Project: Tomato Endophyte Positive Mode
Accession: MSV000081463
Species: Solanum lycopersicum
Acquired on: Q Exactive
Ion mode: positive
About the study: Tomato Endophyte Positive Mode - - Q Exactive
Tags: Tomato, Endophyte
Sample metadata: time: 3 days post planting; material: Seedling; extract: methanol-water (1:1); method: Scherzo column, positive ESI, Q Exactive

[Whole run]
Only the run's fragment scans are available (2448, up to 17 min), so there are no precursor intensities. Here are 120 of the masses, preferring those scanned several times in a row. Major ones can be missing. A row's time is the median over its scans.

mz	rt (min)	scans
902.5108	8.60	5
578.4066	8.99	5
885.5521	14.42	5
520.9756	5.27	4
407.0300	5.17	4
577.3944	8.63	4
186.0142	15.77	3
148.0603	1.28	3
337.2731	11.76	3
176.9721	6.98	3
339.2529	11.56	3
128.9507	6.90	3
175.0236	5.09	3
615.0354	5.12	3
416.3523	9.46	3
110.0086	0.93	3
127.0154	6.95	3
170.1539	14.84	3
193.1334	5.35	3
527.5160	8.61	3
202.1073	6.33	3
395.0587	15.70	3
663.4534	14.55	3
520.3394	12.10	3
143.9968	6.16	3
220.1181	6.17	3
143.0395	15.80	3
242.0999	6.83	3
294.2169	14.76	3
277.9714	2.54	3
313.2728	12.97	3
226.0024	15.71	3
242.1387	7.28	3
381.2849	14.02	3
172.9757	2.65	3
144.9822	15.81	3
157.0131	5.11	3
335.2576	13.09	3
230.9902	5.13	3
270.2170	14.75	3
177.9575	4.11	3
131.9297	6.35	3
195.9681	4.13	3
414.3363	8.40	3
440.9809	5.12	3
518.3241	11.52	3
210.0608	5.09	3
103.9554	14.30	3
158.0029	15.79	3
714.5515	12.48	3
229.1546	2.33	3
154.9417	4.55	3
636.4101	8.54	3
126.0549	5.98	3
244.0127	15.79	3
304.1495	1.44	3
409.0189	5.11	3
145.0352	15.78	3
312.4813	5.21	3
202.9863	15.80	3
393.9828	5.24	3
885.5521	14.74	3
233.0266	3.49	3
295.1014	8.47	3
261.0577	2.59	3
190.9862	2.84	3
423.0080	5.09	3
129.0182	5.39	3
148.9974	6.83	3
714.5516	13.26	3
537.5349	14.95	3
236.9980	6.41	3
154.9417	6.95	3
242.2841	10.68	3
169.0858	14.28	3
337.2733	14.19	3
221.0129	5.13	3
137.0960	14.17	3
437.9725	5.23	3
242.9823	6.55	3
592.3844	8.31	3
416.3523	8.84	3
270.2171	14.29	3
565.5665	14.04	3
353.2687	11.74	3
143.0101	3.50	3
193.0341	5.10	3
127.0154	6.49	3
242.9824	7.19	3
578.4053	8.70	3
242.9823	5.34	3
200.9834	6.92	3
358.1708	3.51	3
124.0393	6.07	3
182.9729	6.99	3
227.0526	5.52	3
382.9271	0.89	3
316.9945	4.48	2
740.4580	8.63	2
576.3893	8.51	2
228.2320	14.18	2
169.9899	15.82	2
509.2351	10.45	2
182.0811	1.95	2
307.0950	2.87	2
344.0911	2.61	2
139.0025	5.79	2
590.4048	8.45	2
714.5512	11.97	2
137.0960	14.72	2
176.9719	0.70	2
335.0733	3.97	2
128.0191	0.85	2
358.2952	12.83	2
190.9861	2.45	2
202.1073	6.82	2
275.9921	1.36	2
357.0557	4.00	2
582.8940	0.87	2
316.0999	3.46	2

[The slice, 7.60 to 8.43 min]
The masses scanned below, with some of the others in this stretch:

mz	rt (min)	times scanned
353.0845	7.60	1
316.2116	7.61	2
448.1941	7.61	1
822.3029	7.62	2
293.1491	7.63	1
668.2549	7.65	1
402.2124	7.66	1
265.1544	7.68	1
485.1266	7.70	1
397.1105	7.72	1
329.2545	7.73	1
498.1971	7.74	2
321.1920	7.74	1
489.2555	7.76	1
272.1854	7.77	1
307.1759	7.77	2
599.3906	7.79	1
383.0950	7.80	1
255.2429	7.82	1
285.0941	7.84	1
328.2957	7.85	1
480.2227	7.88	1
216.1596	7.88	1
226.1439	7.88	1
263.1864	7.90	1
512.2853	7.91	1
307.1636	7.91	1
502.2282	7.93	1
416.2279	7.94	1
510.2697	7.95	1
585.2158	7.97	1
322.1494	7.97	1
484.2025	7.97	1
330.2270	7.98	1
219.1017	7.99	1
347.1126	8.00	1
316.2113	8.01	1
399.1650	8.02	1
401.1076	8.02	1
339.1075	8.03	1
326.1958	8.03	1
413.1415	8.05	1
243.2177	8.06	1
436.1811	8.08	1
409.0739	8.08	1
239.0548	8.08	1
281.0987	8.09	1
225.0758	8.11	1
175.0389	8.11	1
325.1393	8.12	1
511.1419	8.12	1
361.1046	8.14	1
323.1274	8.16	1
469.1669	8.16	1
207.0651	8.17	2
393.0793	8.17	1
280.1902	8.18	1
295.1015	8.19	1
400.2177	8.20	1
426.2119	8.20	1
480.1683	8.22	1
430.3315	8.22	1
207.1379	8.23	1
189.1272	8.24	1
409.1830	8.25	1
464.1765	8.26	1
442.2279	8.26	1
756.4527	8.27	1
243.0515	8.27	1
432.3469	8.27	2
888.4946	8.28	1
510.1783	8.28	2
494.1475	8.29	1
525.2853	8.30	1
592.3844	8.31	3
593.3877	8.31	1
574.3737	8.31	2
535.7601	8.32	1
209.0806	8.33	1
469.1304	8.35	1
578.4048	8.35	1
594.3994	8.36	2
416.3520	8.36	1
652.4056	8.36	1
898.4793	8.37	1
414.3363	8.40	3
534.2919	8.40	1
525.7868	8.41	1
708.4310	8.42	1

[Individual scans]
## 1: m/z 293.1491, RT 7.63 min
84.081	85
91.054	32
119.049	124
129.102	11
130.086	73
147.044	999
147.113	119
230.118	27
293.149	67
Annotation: C15H21N2O4+; most likely C15H20N2O4 as [M+H]+. No structure assigned. Likely class: Cinnamic acids and derivatives.
Annotated peaks:
  84.081 = C5H10N+
  119.049 = C8H7O+ loss of C7H14N2O3
  130.086 = C6H12NO2+ loss of C9H9NO2
  147.044 = C9H7O2+ loss of C6H14N2O2
  147.113 = C6H15N2O2+ loss of C9H6O2
  293.149 = C15H21N2O4+ (precursor)
Structure candidates for C15H20N2O4 [M+H]+, most likely first:
  NC(CCCCNC(=O)C=Cc1ccc(O)cc1)C(=O)O (in silico), p=0.25
  not listed, p=0.75

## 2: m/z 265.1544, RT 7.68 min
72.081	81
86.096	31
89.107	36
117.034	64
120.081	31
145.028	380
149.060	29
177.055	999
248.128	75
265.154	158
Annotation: [M+H]+, C14H20N2O3, N(CCCCN)C(=O)C=Cc1ccc(O)c(OC)c1, Feruloylputrescine [level 2].
Annotated peaks:
  72.081 = C4H10N+ from *CCCCN
  89.107 = C4H13N2+ from *NCCCCN
  117.034 = C8H5O+ loss of C6H16N2O2
  145.028 = C9H5O2+
  177.055 = C10H9O3+ feruloyl acylium
  248.128 = C14H18NO3+ loss of NH3
  265.154 = C14H21N2O3+ (precursor)

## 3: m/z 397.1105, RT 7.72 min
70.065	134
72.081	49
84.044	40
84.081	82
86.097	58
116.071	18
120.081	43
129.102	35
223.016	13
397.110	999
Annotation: Low-mass fragments fit 129.102 C6H13N2O+, 120.081 C8H10N+, 116.071 C5H10NO2+, 86.097 C5H12N+, 84.081 C5H10N+, 84.044 C4H6NO+, 72.081 C4H10N+, 70.065 C4H8N+. Commonly read as 120.081 (phenylalanine immonium), 86.097 (leucine or isoleucine immonium), 84.081 (lysine or pipecolate immonium), though other structures fit. Candidate ion formulas, none certain: C14H17N6O8+ 0.29. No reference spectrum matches.

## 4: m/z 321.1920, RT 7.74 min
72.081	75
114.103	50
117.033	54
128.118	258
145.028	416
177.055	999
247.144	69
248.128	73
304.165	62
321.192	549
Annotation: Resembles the [M+H]+ spectrum of Feruloyl agmatine (COc1cc(C=CC(=O)NCCCCN=C(N)N)ccc1O, m/z 307.1765); the precursor differs by +CH2. That gives C16H24N4O3 ([M+H]+). The scaffold is a hypothesis.
Annotated peaks:
  114.103 = C5H12N3+
  117.033 = C8H5O+
  128.118 = C6H14N3+ loss of C10H11NO3
  145.028 = C9H5O2+ loss of C7H20N4O
  177.055 = C10H9O3+ loss of C6H16N4
  247.144 = C14H19N2O2+ loss of C2H6N2O
  248.128 = C14H18NO3+ loss of C2H7N3
  304.165 = C16H22N3O3+ loss of NH3
  321.192 = C16H25N4O3+ (precursor)

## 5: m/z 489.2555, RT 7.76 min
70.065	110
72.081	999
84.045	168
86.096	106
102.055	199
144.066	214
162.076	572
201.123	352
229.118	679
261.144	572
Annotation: C21H37N4O9+; most likely C21H36N4O9 as [M+H]+. No structure assigned.
Annotated peaks:
  70.065 = C4H8N+
  72.081 = C4H10N+
  84.045 = C4H6NO+
  86.096 = C5H12N+
  102.055 = C4H8NO2+
  144.066 = C6H10NO3+
  162.076 = C6H12NO4+
  201.123 = C9H17N2O3+
  229.118 = C10H17N2O4+
  261.144 = C11H21N2O5+

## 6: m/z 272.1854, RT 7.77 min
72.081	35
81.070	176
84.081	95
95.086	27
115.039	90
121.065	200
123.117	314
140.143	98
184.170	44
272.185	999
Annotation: C14H26NO4+; most likely C14H25NO4 as [M+H]+. No structure assigned.
Annotated peaks:
  72.081 = C4H10N+
  81.070 = C6H9+ loss of C8H17NO4
  84.081 = C5H10N+ loss of C9H16O4
  95.086 = C7H11+ loss of C7H15NO4
  115.039 = C5H7O3+ loss of C9H19NO
  121.065 = C8H9O+
  123.117 = C9H15+ loss of C5H11NO4
  140.143 = C9H18N+ loss of C5H8O4
  184.170 = C11H22NO+ loss of C3H4O3
  272.185 = C14H26NO4+ (precursor)
Structure candidates for C14H25NO4 [M+H]+, most likely first:
  CC1(C)CC(OC(=O)CCCC(=O)O)CC(C)(C)N1, p=0.44
  COC(=O)CCC(=O)OC1CC(C)(C)NC(C)(C)C1, p=0.19
  CC(CC(=O)OC1CC(C)(C)NC(C)(C)C1)C(=O)O, p=0.05
  not listed, p=0.32

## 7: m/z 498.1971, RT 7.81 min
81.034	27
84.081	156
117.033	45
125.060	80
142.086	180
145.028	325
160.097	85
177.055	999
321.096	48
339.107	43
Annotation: The ion is C23H32NO11+. Likely class: Cinnamic acids and derivatives.
Annotated peaks:
  84.081 = C5H10N+
  117.033 = C8H5O+
  125.060 = C7H9O2+
  142.086 = C7H12NO2+
  145.028 = C9H5O2+
  160.097 = C7H14NO3+
  177.055 = C10H9O3+
  321.096 = C16H17O7+ loss of C7H15NO4
  339.107 = C16H19O8+ loss of C7H13NO3

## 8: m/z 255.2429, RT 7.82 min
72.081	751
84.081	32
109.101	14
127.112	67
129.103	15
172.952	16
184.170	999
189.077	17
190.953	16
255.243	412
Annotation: The ion is C15H31N2O+.
Annotated peaks:
  72.081 = C4H10N+ loss of C11H21NO
  127.112 = C8H15O+ loss of C7H16N2
  184.170 = C11H22NO+ loss of C4H9N
  255.243 = C15H31N2O+ (precursor)
Structure candidates for C15H30N2O [M+H]+, most likely first:
  CCCCCCCC(=O)NCCCN1CCCC1 (in silico), p=0.15
  not listed, p=0.85

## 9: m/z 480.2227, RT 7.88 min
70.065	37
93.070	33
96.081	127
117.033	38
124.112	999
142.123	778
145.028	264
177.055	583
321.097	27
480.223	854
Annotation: The ion is C24H34NO9+.
Annotated peaks:
  96.081 = C6H10N+
  124.112 = C8H14N+
  142.123 = C8H16NO+
  145.028 = C9H5O2+
  177.055 = C10H9O3+
  480.223 = C24H34NO9+ (precursor)

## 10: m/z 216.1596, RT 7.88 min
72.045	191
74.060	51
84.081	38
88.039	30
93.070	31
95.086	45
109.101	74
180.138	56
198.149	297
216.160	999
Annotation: C11H22NO3+; most likely C11H21NO3 as [M+H]+. No structure assigned.
Annotated peaks:
  72.045 = C3H6NO+ loss of C8H16O2
  74.060 = C3H8NO+ loss of C8H14O2
  84.081 = C5H10N+ loss of C6H12O3
  88.039 = C3H6NO2+ loss of C8H16O
  93.070 = C7H9+
  95.086 = C7H11+ loss of C4H11NO3
  109.101 = C8H13+ loss of C3H9NO3
  180.138 = C11H18NO+ loss of 2 H2O
  198.149 = C11H20NO2+ loss of H2O
  216.160 = C11H22NO3+ (precursor)

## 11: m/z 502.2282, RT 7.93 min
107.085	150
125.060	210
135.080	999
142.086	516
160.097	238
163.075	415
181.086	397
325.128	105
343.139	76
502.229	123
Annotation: Best ion formula, uncertain: C23H36NO11+.
Annotated peaks:
  107.085 = C8H11+
  125.060 = C7H9O2+
  135.080 = C9H11O+
  142.086 = C7H12NO2+
  160.097 = C7H14NO3+
  163.075 = C10H11O2+
  181.086 = C10H13O3+
  325.128 = C16H21O7+ loss of C7H15NO4
  343.139 = C16H23O8+ loss of C7H13NO3
  502.229 = C23H36NO11+ (precursor)

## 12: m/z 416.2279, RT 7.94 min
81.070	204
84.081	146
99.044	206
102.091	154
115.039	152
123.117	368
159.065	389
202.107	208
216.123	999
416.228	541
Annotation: C20H34NO8+; most likely C20H33NO8 as [M+H]+. No structure assigned.
Annotated peaks:
  81.070 = C6H9+
  84.081 = C5H10N+
  99.044 = C5H7O2+
  102.091 = C5H12NO+
  115.039 = C5H7O3+
  123.117 = C9H15+
  159.065 = C7H11O4+
  202.107 = C9H16NO4+
  216.123 = C10H18NO4+
  416.228 = C20H34NO8+ (precursor)

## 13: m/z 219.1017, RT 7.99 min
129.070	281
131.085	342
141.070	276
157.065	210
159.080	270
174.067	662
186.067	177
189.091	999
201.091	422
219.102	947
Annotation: The ion is C13H15O3+.
Annotated peaks:
  129.070 = C10H9+ loss of C3H6O3
  131.085 = C10H11+ loss of C3H4O3
  141.070 = C11H9+ loss of C2H6O3
  157.065 = C11H9O+ loss of C2H6O2
  159.080 = C11H11O+ loss of C2H4O2
  174.067 = C11H10O2+•
  186.067 = C12H10O2+•
  189.091 = C12H13O2+ loss of CH2O
  201.091 = C13H13O2+ loss of H2O
  219.102 = C13H15O3+ (precursor)

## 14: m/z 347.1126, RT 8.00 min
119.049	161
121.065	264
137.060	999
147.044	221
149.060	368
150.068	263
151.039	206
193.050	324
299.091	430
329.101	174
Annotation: The ion is C18H19O7+.
Annotated peaks:
  119.049 = C8H7O+
  121.065 = C8H9O+
  137.060 = C8H9O2+
  147.044 = C9H7O2+
  149.060 = C9H9O2+ loss of C9H10O5
  150.068 = C9H10O2+•
  151.039 = C8H7O3+ loss of C10H12O4
  193.050 = C10H9O4+ loss of C8H10O3
  299.091 = C17H15O5+ loss of CH4O2
  329.101 = C18H17O6+ loss of H2O
Structure candidates, most likely first:
  guaiacylglycerol-beta-vanillic acid ether, COc1cc(C(O)C(CO)Oc2ccc(C(=O)O)cc2OC)ccc1O as [M+H-H2O]+, p=0.27
  COc1cc(C2Oc3cc(C=O)cc(OC)c3OC2CO)ccc1O as [M+H]+, p=0.05
  COc1cc(C2Oc3c(OC)cc(C(=O)O)cc3C2CO)ccc1O as [M+H]+, p=0.05
  not listed, p=0.63

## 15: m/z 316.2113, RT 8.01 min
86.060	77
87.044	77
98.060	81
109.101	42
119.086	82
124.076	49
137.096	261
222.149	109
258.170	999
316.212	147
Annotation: Best ion formula, uncertain: C16H30NO5+.
Annotated peaks:
  86.060 = C4H8NO+
  87.044 = C4H7O2+
  98.060 = C5H8NO+
  109.101 = C8H13+
  119.086 = C9H11+
  124.076 = C7H10NO+ loss of C9H20O4
  137.096 = C9H13O+ loss of C7H17NO4
  222.149 = C13H20NO2+
  258.170 = C13H24NO4+ loss of C3H6O
  316.212 = C16H30NO5+ (precursor)

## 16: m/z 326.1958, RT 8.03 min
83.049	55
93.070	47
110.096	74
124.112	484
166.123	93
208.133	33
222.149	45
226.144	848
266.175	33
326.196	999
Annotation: The ion is C17H28NO5+. Likely class: Tropane alkaloids.
Annotated peaks:
  83.049 = C5H7O+
  93.070 = C7H9+
  110.096 = C7H12N+
  124.112 = C8H14N+
  166.123 = C10H16NO+ loss of C7H12O4
  222.149 = C13H20NO2+ loss of C4H8O3
  226.144 = C12H20NO3+ loss of C5H8O2
  326.196 = C17H28NO5+ (precursor)

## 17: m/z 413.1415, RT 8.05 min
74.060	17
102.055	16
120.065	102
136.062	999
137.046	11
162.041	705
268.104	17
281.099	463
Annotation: Putatively N6-Threonylcarbamoyladenosine (C15H20N6O8, [M+H]+): CC(O)C(NC(=O)Nc1ncnc2c1ncn2C1OC(CO)C(O)C1O)C(=O)O. Class: Purine nucleosides.
Annotated peaks:
  74.060 = C3H8NO+
  102.055 = C4H8NO2+
  120.065 = C4H10NO3+ from *NC(C(=O)O)C(C)O
  136.062 = C5H6N5+ protonated adenine
  162.041 = C6H4N5O+
  281.099 = C10H13N6O4+ from *n1cnc2c(NC(=O)NC(C(=O)O)C(C)O)ncnc21

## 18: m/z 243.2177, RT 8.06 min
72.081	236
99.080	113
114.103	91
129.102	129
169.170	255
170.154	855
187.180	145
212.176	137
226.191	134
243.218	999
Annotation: C12H27N4O+; most likely C12H26N4O as [M+H]+. No structure assigned.
Annotated peaks:
  72.081 = C4H10N+ loss of C8H17N3O
  99.080 = C6H11O+ loss of C6H16N4
  114.103 = C5H12N3+ loss of C7H15NO
  129.102 = C6H13N2O+ loss of C6H14N2
  169.170 = C10H21N2+ loss of C2H6N2O
  170.154 = C10H20NO+ loss of C2H7N3
  187.180 = C10H23N2O+ loss of C2H4N2
  212.176 = C11H22N3O+ loss of CH5N
  226.191 = C12H24N3O+ loss of NH3
  243.218 = C12H27N4O+ (precursor)

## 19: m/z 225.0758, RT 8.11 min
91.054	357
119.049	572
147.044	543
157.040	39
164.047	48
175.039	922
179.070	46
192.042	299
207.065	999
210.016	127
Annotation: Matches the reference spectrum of Sinapic acid. Formula C11H12O5, ion [M+H]+, structure COc1cc(C=CC(=O)O)cc(OC)c1O. Class: Phenylpropanoids and polyketides > Cinnamic acids and derivatives.
Annotated peaks:
  91.054 = C7H7+ benzyl/tropylium
  119.049 = C8H7O+ loss of C3H6O4
  147.044 = C9H7O2+ coumaroyl acylium
  175.039 = C10H7O3+
  179.070 = C10H11O3+ loss of CH2O2
  192.042 = C10H8O4+•
  207.065 = C11H11O4+ loss of H2O

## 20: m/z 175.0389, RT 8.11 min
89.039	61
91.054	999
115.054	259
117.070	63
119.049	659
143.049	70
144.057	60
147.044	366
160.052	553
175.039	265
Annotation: The ion is C10H7O3+. Possibly formed in the source.
Annotated peaks:
  89.039 = C7H5+ loss of C3H2O3
  91.054 = C7H7+ loss of C3O3
  119.049 = C8H7O+ loss of C2O2
  147.044 = C9H7O2+ loss of CO
  175.039 = C10H7O3+ (precursor)

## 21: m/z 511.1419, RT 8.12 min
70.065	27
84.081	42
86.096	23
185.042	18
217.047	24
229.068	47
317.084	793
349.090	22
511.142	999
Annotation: C21H28NaO13+; most likely C21H28O13 as [M+Na]+. No structure assigned.
Annotated peaks:
  229.068 = C8H14NaO6+
  317.084 = C11H18NaO9+ loss of C10H10O4
  511.142 = C21H28NaO13+ (precursor)

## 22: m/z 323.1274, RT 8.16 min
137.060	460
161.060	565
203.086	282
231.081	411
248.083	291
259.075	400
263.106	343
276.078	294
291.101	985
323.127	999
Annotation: The ion is C20H19O4+.
Annotated peaks:
  137.060 = C8H9O2+ loss of C12H10O2
  161.060 = C10H9O2+ loss of C10H10O2
  203.086 = C16H11+ loss of C4H8O4
  231.081 = C17H11O+ loss of C3H8O3
  248.083 = C17H12O2+•
  259.075 = C18H11O2+
  263.106 = C18H15O2+ loss of C2H4O2
  276.078 = C18H12O3+•
  291.101 = C19H15O3+ loss of CH4O
  323.127 = C20H19O4+ (precursor)

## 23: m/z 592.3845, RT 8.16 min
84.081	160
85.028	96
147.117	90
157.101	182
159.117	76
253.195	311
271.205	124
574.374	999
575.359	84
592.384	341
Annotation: C33H54NO8+; most likely C33H53NO8 as [M+H]+. No structure assigned. Likely class: Steroids and steroid derivatives.
Annotated peaks:
  84.081 = C5H10N+
  85.028 = C4H5O2+
  147.117 = C11H15+
  157.101 = C12H13+
  159.117 = C12H15+
  253.195 = C19H25+
  271.205 = C19H27O+
  574.374 = C33H52NO7+ loss of H2O
  575.359 = C33H51O8+ loss of NH3
  592.384 = C33H54NO8+ (precursor)
Structure candidates for C33H53NO8 [M+H]+, most likely first:
  CC1CNC2(OC3CC4C5CC=C6CC(OC7OC(CO)C(O)C(O)C7O)CCC6(C)C5CCC4(C)C3C2C)C(O)C1 (in silico), p=0.15
  not listed, p=0.85

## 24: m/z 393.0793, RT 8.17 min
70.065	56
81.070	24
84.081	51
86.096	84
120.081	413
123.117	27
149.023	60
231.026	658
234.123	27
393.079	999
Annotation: Neutral losses: C6H10O5 to 231.026. Low-mass fragments fit 120.081 C8H10N+, 86.096 C5H12N+, 84.081 C5H10N+, 70.065 C4H8N+. Commonly read as 120.081 (phenylalanine immonium), though other structures fit. No confident formula. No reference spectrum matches.

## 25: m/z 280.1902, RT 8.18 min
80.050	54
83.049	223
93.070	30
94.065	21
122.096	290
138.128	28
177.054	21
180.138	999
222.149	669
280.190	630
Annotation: The ion is C16H26NO3+.
Annotated peaks:
  80.050 = C5H6N+
  83.049 = C5H7O+ loss of C11H19NO2
  122.096 = C8H12N+ loss of C8H14O3
  180.138 = C11H18NO+ loss of C5H8O2
  222.149 = C13H20NO2+ loss of C3H6O
  280.190 = C16H26NO3+ (precursor)

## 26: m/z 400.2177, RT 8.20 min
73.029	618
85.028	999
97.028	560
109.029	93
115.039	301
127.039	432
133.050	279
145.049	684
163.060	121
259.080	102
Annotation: C16H34NO10+; most likely C16H30O10 as [M+NH4]+. No structure assigned. Likely class: Fatty Acyls.
Annotated peaks:
  73.029 = C3H5O2+
  85.028 = C4H5O2+
  97.028 = C5H5O2+
  109.029 = C6H5O2+
  115.039 = C5H7O3+
  127.039 = C6H7O3+
  133.050 = C5H9O4+
  145.049 = C6H9O4+
  163.060 = C6H11O5+
Structure candidates for C16H30O10 [M+NH4]+, most likely first:
  CC(C)CCOC1OC(COC2OCC(O)C(O)C2O)C(O)C(O)C1O, p=0.10
  CCCCCOC1OC(COC2OCC(O)C(O)C2O)C(O)C(O)C1O (in silico), p=0.08
  not listed, p=0.82

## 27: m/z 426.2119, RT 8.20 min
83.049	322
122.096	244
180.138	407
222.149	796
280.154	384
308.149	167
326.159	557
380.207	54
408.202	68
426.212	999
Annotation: C21H32NO8+; most likely C21H31NO8 as [M+H]+. No structure assigned.
Annotated peaks:
  83.049 = C5H7O+
  122.096 = C8H12N+
  180.138 = C11H18NO+
  222.149 = C13H20NO2+
  280.154 = C15H22NO4+ loss of C6H10O4
  308.149 = C16H22NO5+ loss of C5H10O3
  326.159 = C16H24NO6+ loss of C5H8O2
  380.207 = C20H30NO6+ loss of CH2O2
  408.202 = C21H30NO7+ loss of H2O
  426.212 = C21H32NO8+ (precursor)

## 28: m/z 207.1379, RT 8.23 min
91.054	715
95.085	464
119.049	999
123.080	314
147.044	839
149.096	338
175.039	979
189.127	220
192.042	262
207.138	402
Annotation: The ion is C13H19O2+.
Annotated peaks:
  91.054 = C7H7+ loss of C6H12O2
  95.085 = C7H11+ loss of C6H8O2
  119.049 = C8H7O+ loss of C5H12O
  123.080 = C8H11O+ loss of C5H8O
  149.096 = C10H13O+ loss of C3H6O
  189.127 = C13H17O+ loss of H2O
  207.138 = C13H19O2+ (precursor)
Structure candidates for C13H18O2 [M+H]+, most likely first:
  3,5,5-trimethyl-4-[(E)-3-oxobut-1-enyl]cyclohex-2-en-1-one, CC(=O)C=CC1C(C)=CC(=O)CC1(C)C, p=0.08
  4-Oxo-b-ionone, CC(=O)C=CC1=C(C)C(=O)CCC1(C)C, p=0.03
  not listed, p=0.89

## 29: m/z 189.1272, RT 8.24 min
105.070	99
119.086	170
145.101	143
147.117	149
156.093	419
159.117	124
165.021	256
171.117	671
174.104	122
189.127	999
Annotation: The ion is C13H17O+.
Annotated peaks:
  105.070 = C8H9+ loss of C5H8O
  119.086 = C9H11+ loss of C4H6O
  145.101 = C11H13+ loss of C2H4O
  147.117 = C11H15+ loss of C2H2O
  156.093 = C12H12+•
  159.117 = C12H15+ loss of CH2O
  171.117 = C13H15+ loss of H2O
  174.104 = C12H14O+•
  189.127 = C13H17O+ (precursor)

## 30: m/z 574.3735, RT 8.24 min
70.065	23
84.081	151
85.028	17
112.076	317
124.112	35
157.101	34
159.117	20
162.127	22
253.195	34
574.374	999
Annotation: Comes out with scan 23, and together they fit one molecule, C33H53NO8, as [M+H]+ there and [M+H-H2O]+ here. That would make the ion C33H52NO7+.
Annotated peaks:
  70.065 = C4H8N+
  84.081 = C5H10N+
  85.028 = C4H5O2+
  112.076 = C6H10NO+
  124.112 = C8H14N+
  157.101 = C12H13+
  159.117 = C12H15+
  162.127 = C11H16N+
  253.195 = C19H25+
  574.374 = C33H52NO7+ (precursor)

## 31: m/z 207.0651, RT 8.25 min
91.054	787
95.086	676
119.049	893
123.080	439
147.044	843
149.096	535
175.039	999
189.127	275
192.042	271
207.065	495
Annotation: Comes out with scan 19, and the two masses fit one molecule, C11H12O5, as [M+H]+ there and [M+H-H2O]+ here. Likely Sinapic acid, COc1cc(C=CC(=O)O)cc(OC)c1O (C11H12O5, [M+H-H2O]+). A better scan would help confirm this.
Annotated peaks:
  91.054 = C7H7+ benzyl/tropylium
  119.049 = C8H7O+ loss of C3H4O3
  123.080 = C8H11O+ loss of C3O3
  147.044 = C9H7O2+ coumaroyl acylium
  175.039 = C10H7O3+ loss of CH4O
  192.042 = C10H8O4+•
  207.065 = C11H11O4+ (precursor)
Structure candidates for C11H12O5 [M+H-H2O]+, most likely first:
  Sinapic acid, COc1cc(C=CC(=O)O)cc(OC)c1O, p=0.73
  not listed, p=0.27

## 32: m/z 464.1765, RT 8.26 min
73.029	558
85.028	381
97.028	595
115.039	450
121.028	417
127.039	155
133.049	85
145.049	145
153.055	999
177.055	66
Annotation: Neutral formula C19H26O12 ([M+NH4]+); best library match Gaultherin, SMILES COC(=O)c1ccccc1OC1OC(COC2OCC(O)C(O)C2O)C(O)C(O)C1O. A positional isomer or stereoisomer could give the same spectrum. Belongs to Organic oxygen compounds / Organooxygen compounds.
Annotated peaks:
  73.029 = C3H5O2+
  85.028 = C4H5O2+
  97.028 = C5H5O2+
  115.039 = C5H7O3+
  121.028 = C7H5O2+
  127.039 = C6H7O3+
  133.049 = C5H9O4+
  145.049 = C6H9O4+
  153.055 = C8H9O3+

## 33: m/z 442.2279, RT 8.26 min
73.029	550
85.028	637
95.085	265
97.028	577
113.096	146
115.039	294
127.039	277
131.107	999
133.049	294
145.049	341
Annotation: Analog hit: 3-Hexenylvicianoside | CCC=CCCOC1OC(COC2OCC(O)C(O)C2O)C(O)C(O)C1O | [M+NH4]+ | delta +30.0106 | +CH2O. Likely C18H32O11, observed as [M+NH4]+. The formula is firmer than the structure.
Annotated peaks:
  73.029 = C3H5O2+
  85.028 = C4H5O2+
  97.028 = C5H5O2+
  113.096 = C7H13O+
  115.039 = C5H7O3+
  127.039 = C6H7O3+
  131.107 = C7H15O2+
  133.049 = C5H9O4+
  145.049 = C6H9O4+

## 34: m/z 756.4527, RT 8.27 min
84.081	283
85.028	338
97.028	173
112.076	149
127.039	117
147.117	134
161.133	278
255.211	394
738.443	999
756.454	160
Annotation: C39H66NO13+; most likely C39H65NO13 as [M+H]+. No structure assigned. Likely class: Steroids and steroid derivatives.
Annotated peaks:
  84.081 = C5H10N+
  85.028 = C4H5O2+
  97.028 = C5H5O2+
  112.076 = C6H10NO+
  127.039 = C6H7O3+
  147.117 = C11H15+
  161.133 = C12H17+
  255.211 = C19H27+
  738.443 = C39H64NO12+ loss of H2O
  756.454 = C39H66NO13+ (precursor)
Structure candidates for C39H65NO13 [M+H]+, most likely first:
  CC1CNC2(OC3CC4C5CCC6CC(OC7OC(CO)C(OC8OC(CO)C(O)C(O)C8O)C(O)C7O)CCC6(C)C5CCC4(C)C3C2C)C(O)C1 (in silico), p=0.07
  CC1CNC2(OC3CC4C5CCC6CC(OC7OC(CO)C(O)C(O)C7OC7OC(CO)C(O)C(O)C7O)CCC6(C)C5CCC4(C)C3C2C)C(O)C1 (in silico), p=0.06
  not listed, p=0.87

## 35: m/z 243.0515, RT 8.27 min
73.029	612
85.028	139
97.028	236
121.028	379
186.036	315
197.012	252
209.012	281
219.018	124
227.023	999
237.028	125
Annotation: Low-mass fragments fit 97.028 C5H5O2+, 85.028 C4H5O2+, 73.029 C3H5O2+. No confident formula. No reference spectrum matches.

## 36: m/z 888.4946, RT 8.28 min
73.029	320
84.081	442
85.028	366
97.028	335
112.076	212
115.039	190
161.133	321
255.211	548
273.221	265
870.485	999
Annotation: C44H74NO17+; most likely C44H73NO17 as [M+H]+. No structure assigned. Likely class: Steroids and steroid derivatives.
Annotated peaks:
  73.029 = C3H5O2+
  84.081 = C5H10N+
  85.028 = C4H5O2+
  97.028 = C5H5O2+
  112.076 = C6H10NO+
  115.039 = C5H7O3+
  161.133 = C12H17+
  255.211 = C19H27+
  273.221 = C19H29O+
  870.485 = C44H72NO16+ loss of H2O

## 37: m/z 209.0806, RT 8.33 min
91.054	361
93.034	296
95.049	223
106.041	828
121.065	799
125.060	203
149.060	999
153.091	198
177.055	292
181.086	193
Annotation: The ion is C11H13O4+.
Annotated peaks:
  91.054 = C7H7+ loss of C4H6O4
  93.034 = C6H5O+ loss of C5H8O3
  95.049 = C6H7O+ loss of C5H6O3
  106.041 = C7H6O+•
  121.065 = C8H9O+ loss of C3H4O3
  125.060 = C7H9O2+ loss of C4H4O2
  149.060 = C9H9O2+ loss of C2H4O2
  153.091 = C9H13O2+ loss of C2O2
  177.055 = C10H9O3+ loss of CH4O
  181.086 = C10H13O3+ loss of CO

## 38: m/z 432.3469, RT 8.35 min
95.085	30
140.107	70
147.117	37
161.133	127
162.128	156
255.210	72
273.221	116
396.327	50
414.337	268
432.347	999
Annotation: The ion is C27H46NO3+. Likely class: Steroids and steroid derivatives.
Annotated peaks:
  95.085 = C7H11+
  140.107 = C8H14NO+
  147.117 = C11H15+
  161.133 = C12H17+
  162.128 = C11H16N+
  255.210 = C19H27+ loss of C8H19NO3
  273.221 = C19H29O+ loss of C8H17NO2
  396.327 = C27H42NO+ loss of 2 H2O
  414.337 = C27H44NO2+ loss of H2O
  432.347 = C27H46NO3+ (precursor)

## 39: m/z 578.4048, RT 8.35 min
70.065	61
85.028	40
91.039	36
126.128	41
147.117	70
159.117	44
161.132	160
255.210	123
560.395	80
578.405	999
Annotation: The ion is C33H56NO7+. Likely class: Steroids and steroid derivatives.
Annotated peaks:
  70.065 = C4H8N+
  85.028 = C4H5O2+
  91.039 = C3H7O3+
  126.128 = C8H16N+
  147.117 = C11H15+
  159.117 = C12H15+
  161.132 = C12H17+
  255.210 = C19H27+
  560.395 = C33H54NO6+ loss of H2O
  578.405 = C33H56NO7+ (precursor)

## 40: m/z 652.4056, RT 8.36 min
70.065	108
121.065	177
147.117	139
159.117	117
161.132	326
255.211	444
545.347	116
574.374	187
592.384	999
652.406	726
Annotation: C35H58NO10+; most likely C35H57NO10 as [M+H]+. No structure assigned. Likely class: Steroids and steroid derivatives.
Annotated peaks:
  70.065 = C4H8N+
  121.065 = C8H9O+
  147.117 = C11H15+
  159.117 = C12H15+
  161.132 = C12H17+
  255.211 = C19H27+
  545.347 = C32H49O7+ loss of C3H9NO3
  574.374 = C33H52NO7+ loss of C2H6O3
  592.384 = C33H54NO8+ loss of C2H4O2
  652.406 = C35H58NO10+ (precursor)
Structure candidates for C35H57NO10 [M+H]+, most likely first:
  CC(=O)OC1CC(CO)CNC12OC1CC3C4CCC5CC(OC6OC(CO)C(O)C(O)C6O)CCC5(C)C4CCC3(C)C1C2C (in silico), p=0.11
  not listed, p=0.89

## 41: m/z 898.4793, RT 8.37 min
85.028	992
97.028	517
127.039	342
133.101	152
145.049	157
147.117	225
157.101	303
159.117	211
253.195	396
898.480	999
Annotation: The ion is C45H72NO17+. Likely class: Steroids and steroid derivatives.
Annotated peaks:
  85.028 = C4H5O2+
  97.028 = C5H5O2+
  127.039 = C6H7O3+
  133.101 = C10H13+
  145.049 = C6H9O4+
  147.117 = C11H15+
  157.101 = C12H13+
  159.117 = C12H15+
  253.195 = C19H25+
  898.480 = C45H72NO17+ (precursor)

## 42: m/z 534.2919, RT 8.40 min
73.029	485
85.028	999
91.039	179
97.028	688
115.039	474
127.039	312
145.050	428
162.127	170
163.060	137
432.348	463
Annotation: C25H44NO11+; most likely C25H40O11 as [M+NH4]+. No structure assigned.
Annotated peaks:
  73.029 = C3H5O2+
  85.028 = C4H5O2+
  91.039 = C3H7O3+
  97.028 = C5H5O2+
  115.039 = C5H7O3+
  127.039 = C6H7O3+
  145.050 = C6H9O4+
  162.127 = C11H16N+
  163.060 = C6H11O5+

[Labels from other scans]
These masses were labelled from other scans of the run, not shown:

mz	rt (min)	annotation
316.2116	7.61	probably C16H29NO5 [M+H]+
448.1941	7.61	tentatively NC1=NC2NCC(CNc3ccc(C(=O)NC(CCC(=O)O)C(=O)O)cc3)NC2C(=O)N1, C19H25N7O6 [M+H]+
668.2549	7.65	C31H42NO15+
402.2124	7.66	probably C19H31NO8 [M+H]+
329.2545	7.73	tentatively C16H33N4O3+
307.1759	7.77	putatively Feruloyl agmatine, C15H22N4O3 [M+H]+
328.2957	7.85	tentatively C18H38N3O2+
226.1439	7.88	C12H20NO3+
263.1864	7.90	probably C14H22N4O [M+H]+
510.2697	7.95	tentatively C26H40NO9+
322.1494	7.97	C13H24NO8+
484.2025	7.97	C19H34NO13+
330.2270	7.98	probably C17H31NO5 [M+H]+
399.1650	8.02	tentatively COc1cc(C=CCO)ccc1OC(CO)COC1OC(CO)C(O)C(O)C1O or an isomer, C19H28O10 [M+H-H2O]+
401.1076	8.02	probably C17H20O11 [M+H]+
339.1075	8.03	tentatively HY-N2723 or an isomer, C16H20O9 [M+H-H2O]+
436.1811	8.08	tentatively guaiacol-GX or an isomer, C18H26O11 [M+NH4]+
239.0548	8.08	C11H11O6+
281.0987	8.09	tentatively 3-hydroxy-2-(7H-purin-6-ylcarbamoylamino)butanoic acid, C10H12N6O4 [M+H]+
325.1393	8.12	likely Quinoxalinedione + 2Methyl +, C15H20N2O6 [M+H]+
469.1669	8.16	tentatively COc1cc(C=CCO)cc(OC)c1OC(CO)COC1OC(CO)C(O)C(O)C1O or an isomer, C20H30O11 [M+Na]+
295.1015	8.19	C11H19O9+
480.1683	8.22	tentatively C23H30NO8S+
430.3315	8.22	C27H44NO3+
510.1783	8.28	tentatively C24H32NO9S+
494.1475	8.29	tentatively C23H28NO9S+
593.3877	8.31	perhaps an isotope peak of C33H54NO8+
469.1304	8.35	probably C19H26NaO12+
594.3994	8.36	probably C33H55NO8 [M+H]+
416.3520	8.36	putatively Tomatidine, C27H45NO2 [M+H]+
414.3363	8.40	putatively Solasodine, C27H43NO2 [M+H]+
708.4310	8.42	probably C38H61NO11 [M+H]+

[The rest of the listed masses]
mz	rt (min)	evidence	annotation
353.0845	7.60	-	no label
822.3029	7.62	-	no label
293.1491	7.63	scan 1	probably C15H20N2O4 [M+H]+
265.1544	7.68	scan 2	putatively Feruloylputrescine, C14H20N2O3 [M+H]+
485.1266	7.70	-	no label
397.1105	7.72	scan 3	no label
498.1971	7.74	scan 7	C23H32NO11+
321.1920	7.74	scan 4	probably C16H24N4O3 [M+H]+
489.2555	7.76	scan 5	probably C21H36N4O9 [M+H]+
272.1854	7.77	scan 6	probably C14H25NO4 [M+H]+
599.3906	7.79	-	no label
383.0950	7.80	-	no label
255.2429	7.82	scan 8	C15H31N2O+
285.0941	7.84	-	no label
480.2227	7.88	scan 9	C24H34NO9+
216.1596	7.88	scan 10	probably C11H21NO3 [M+H]+
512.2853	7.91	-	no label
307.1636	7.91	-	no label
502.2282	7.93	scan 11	tentatively C23H36NO11+
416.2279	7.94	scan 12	probably C20H33NO8 [M+H]+
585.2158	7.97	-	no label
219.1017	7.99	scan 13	C13H15O3+
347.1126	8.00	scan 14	C18H19O7+
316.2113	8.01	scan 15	tentatively C16H30NO5+
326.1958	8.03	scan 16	C17H28NO5+
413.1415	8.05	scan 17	putatively N6-Threonylcarbamoyladenosine, C15H20N6O8 [M+H]+
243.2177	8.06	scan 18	probably C12H26N4O [M+H]+
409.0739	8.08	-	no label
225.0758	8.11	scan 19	putatively Sinapic acid, C11H12O5 [M+H]+
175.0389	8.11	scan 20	C10H7O3+
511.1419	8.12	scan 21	probably C21H28O13 [M+Na]+
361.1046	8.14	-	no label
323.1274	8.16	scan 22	C20H19O4+
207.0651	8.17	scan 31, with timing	probably [M+H-H2O]+ of the molecule that gives 225.0758 (putatively Sinapic acid)
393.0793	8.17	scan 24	no label
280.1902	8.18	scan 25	C16H26NO3+
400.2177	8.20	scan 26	probably C16H30O10 [M+NH4]+
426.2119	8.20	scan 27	probably C21H31NO8 [M+H]+
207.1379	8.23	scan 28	C13H19O2+
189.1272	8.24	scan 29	C13H17O+
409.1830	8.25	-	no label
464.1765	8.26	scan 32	putatively Gaultherin or an isomer, C19H26O12 [M+NH4]+
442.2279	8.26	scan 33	probably C18H32O11 [M+NH4]+
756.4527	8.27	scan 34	probably C39H65NO13 [M+H]+
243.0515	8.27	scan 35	no label
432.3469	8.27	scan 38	C27H46NO3+
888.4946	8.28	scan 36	probably C44H73NO17 [M+H]+
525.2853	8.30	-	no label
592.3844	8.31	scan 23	probably C33H53NO8 [M+H]+
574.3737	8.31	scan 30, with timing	probably [M+H-H2O]+ of the molecule that gives 592.3844 (C33H53NO8)
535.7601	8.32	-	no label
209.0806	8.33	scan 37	C11H13O4+
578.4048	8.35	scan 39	C33H56NO7+
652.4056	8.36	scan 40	probably C35H57NO10 [M+H]+
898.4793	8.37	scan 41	C45H72NO17+
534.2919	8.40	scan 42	probably C25H40O11 [M+NH4]+
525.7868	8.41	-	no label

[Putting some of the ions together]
- At 8.11 min, 2 masses probably come from one molecule, putatively Sinapic acid (C11H12O5): 225.0758 [M+H]+ and 207.0651 [M+H-H2O]+.
- At 8.31 min, 2 masses probably come from one molecule, C33H53NO8: 592.3844 [M+H]+ and 574.3737 [M+H-H2O]+.